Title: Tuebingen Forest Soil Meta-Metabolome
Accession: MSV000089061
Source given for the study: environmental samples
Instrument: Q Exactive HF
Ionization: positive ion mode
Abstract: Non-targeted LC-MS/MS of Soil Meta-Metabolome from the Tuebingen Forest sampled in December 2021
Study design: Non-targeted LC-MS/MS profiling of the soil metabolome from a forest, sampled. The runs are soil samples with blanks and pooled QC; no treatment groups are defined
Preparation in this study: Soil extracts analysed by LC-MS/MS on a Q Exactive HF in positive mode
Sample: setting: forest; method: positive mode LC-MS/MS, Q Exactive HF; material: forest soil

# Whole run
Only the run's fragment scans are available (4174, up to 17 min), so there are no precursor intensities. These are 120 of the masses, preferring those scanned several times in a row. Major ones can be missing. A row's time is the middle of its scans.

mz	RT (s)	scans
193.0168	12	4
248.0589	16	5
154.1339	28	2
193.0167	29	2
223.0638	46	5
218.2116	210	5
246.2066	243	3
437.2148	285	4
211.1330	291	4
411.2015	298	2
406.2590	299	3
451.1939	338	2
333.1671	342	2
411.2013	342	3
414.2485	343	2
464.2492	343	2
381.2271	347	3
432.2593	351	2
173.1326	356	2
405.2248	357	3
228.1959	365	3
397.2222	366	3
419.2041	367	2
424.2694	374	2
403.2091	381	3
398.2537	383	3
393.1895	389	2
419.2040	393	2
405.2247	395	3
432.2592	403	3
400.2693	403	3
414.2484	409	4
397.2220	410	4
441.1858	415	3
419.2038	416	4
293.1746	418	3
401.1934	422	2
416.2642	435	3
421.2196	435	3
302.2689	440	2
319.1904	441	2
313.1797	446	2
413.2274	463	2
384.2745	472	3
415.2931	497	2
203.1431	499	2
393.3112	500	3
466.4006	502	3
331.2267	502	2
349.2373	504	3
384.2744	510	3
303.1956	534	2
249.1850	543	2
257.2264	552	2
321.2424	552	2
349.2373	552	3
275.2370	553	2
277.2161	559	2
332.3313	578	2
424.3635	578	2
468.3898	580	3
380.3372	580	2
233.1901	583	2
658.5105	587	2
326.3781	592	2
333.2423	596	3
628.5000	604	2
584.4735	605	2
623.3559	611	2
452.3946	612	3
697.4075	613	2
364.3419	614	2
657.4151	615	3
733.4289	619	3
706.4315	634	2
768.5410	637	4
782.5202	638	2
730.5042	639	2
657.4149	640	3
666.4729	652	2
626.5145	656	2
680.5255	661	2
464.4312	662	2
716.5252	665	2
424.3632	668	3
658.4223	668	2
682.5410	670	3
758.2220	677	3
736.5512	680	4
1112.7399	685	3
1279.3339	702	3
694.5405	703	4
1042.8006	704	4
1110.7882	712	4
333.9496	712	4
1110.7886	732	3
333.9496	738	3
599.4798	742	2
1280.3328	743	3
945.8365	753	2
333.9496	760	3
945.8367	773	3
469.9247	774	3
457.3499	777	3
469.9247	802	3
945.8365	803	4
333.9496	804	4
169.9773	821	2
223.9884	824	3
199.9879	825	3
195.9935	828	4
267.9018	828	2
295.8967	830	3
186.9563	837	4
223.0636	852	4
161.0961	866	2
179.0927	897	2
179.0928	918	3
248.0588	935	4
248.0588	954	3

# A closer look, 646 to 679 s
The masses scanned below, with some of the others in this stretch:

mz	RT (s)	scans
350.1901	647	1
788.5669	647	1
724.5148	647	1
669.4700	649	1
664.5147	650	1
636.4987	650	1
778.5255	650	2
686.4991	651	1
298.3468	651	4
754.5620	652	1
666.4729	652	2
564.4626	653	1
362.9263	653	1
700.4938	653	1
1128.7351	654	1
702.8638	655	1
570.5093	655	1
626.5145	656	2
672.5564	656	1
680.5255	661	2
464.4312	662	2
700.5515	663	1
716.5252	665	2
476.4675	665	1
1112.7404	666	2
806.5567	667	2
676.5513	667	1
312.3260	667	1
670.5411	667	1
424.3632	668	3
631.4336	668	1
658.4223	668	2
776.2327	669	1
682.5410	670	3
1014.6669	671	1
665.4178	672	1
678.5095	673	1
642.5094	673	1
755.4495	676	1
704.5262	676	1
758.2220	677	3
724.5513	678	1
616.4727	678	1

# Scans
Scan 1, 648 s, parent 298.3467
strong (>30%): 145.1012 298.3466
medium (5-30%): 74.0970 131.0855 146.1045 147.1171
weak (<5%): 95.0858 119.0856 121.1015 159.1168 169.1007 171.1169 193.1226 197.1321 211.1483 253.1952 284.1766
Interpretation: Composition C20H44N+; not identified further.

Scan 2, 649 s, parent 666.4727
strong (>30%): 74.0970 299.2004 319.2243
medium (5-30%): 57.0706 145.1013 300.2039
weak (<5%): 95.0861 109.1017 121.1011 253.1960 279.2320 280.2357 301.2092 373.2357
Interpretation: Fragments: 299.2004 C20H27O2+, 74.0970 C4H12N+. Best ion formula, uncertain: C41H64NO6+.

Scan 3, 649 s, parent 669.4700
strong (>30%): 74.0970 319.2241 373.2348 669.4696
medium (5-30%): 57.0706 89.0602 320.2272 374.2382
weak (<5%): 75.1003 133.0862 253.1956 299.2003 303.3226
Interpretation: Best ion formula, uncertain: C39H66NaO7+. The call may need more than this one scan.

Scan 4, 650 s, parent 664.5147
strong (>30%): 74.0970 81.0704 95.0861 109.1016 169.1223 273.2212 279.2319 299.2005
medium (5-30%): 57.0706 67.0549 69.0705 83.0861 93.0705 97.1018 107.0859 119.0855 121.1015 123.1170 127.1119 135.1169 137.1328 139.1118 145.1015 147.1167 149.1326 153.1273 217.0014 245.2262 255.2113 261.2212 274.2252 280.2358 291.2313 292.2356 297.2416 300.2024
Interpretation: Best ion formula, uncertain: C39H70NO7+. Another ion of the same compound would help confirm this.

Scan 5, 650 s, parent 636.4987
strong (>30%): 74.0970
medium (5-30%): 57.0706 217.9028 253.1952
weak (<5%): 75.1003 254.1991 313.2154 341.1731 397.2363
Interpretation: Best ion formula, uncertain: C41H66NO4+.

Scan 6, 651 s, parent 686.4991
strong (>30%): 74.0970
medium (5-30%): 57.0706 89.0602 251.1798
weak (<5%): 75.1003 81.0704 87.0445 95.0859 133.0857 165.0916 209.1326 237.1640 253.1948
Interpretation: Fragments with one fitting formula: 89.0602 C4H9O2+, 74.0970 C4H12N+. Tentative formulas, best first: C41H68NO7+ 0.75. The first would be C41H67NO7 as [M+H]+.

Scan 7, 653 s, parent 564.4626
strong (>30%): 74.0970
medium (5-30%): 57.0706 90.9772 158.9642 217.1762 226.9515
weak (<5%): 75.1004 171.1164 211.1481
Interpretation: Fragments with one fitting formula: 74.0970 C4H12N+. Tentative formulas, best first: C34H62NO5+ 0.24.

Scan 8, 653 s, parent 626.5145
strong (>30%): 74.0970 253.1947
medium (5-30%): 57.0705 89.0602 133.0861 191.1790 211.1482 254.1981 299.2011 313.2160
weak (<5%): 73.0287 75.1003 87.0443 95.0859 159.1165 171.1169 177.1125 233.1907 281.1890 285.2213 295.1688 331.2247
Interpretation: Composition C40H68NO4+; not identified further.

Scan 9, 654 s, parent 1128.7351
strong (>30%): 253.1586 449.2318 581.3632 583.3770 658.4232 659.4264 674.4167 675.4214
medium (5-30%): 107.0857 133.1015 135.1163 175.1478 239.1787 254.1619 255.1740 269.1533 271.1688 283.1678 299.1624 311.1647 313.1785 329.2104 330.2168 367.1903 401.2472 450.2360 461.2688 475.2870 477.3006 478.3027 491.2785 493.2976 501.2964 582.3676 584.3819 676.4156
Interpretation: Fragments with one fitting formula: 107.0857 C8H11+.

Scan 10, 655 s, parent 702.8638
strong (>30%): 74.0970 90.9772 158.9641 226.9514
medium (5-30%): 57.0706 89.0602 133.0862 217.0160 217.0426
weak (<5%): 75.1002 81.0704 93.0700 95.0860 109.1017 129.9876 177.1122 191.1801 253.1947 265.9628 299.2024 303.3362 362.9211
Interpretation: Fragments with one fitting formula: 89.0602 C4H9O2+, 74.0970 C4H12N+. Often a marker: 89.0602 (polyethylene glycol unit); isomers are possible.

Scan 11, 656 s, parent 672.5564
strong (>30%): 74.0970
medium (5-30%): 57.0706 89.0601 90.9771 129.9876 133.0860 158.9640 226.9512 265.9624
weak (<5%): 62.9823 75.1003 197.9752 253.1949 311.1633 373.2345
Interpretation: Fragments with one fitting formula: 89.0601 C4H9O2+, 74.0970 C4H12N+. Tentative formulas, best first: C42H74NO5+ 0.43.

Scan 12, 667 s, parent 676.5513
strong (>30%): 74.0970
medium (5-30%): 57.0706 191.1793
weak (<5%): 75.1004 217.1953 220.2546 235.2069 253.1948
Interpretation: Tentative formulas, best first: C41H74NO6+ 0.80. If C41H74NO6+: assigned ions: 191.1793 C14H23+, 57.0706 C4H9+.

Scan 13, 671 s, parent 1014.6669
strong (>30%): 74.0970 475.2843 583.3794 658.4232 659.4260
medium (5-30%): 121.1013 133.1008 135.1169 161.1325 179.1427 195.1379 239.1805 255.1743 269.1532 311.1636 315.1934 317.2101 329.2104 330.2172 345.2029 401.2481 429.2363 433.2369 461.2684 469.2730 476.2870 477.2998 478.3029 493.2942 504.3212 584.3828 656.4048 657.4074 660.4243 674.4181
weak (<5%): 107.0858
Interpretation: Fragments with one fitting formula: 161.1325 C12H17+, 135.1169 C10H15+, 74.0970 C4H12N+.

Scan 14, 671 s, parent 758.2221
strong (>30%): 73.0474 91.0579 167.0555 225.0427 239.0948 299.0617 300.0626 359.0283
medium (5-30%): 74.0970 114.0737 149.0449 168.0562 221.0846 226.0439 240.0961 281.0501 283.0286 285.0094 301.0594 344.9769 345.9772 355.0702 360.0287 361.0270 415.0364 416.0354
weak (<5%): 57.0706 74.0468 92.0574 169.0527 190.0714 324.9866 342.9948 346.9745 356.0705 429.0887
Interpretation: Reads as siloxane background ion.

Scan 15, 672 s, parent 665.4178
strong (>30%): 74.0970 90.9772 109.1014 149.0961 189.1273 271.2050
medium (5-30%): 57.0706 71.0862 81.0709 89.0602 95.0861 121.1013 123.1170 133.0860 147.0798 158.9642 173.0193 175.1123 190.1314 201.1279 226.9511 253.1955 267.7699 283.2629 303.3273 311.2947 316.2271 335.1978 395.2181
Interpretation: Fragments with one fitting formula: 149.0961 C10H13O+, 123.1170 C9H15+, 109.1014 C8H13+, 89.0602 C4H9O2+, 74.0970 C4H12N+. Often a marker: 89.0602 (polyethylene glycol unit); isomers are possible.

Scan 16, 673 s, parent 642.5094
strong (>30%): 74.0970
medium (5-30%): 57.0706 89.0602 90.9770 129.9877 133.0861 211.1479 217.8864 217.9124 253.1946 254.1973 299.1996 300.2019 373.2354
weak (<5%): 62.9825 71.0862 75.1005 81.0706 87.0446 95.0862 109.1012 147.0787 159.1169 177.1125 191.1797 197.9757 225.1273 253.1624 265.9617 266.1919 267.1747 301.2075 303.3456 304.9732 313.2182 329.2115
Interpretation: Assigned ions: 211.1479 C16H19+, 159.1169 C12H15+, 57.0706 C4H9+. Composition C40H68NO5+; not identified further.

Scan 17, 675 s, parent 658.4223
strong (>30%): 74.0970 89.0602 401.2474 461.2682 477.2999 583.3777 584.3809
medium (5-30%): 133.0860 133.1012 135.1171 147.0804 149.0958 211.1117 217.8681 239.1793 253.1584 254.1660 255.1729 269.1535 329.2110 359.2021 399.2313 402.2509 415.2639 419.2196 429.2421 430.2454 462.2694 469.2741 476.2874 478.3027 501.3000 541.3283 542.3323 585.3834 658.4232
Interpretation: Fragments with one fitting formula: 147.0804 C10H11O+, 135.1171 C10H15+, 89.0602 C4H9O2+, 74.0970 C4H12N+. Often a marker: 89.0602 (polyethylene glycol unit); isomers are possible.

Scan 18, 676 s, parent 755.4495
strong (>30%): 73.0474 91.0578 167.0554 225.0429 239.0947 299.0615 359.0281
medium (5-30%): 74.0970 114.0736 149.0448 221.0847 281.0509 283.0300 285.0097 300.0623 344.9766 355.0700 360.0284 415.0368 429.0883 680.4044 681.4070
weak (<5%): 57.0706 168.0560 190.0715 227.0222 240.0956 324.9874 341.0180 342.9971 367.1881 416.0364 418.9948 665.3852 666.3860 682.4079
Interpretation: Fragments with one fitting formula: 149.0448 C5H9O5+, 74.0970 C4H12N+.

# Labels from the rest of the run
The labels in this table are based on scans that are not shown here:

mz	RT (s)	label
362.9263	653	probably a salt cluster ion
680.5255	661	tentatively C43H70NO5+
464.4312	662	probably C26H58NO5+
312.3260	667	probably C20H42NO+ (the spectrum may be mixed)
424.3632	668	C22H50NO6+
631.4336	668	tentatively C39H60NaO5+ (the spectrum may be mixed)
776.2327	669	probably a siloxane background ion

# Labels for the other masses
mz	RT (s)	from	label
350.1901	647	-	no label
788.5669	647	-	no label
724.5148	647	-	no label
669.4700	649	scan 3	tentatively C39H66NaO7+
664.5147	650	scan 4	tentatively C39H70NO7+
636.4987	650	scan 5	tentatively C41H66NO4+
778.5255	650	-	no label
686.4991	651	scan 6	no label
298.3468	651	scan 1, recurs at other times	probably C20H44N+ (perhaps background, or a peak's tail)
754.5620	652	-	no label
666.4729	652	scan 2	tentatively C41H64NO6+
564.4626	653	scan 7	no label
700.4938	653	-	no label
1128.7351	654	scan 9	no label
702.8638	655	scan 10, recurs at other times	no label (perhaps background, or a peak's tail)
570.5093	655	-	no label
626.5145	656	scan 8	C40H68NO4+
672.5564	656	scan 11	no label
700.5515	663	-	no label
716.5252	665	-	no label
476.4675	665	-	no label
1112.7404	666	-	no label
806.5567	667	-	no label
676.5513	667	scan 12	no label
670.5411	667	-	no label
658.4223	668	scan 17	no label
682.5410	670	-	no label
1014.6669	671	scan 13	no label
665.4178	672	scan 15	no label
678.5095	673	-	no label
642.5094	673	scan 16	C40H68NO5+
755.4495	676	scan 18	no label
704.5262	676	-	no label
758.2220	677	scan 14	probably a siloxane background ion
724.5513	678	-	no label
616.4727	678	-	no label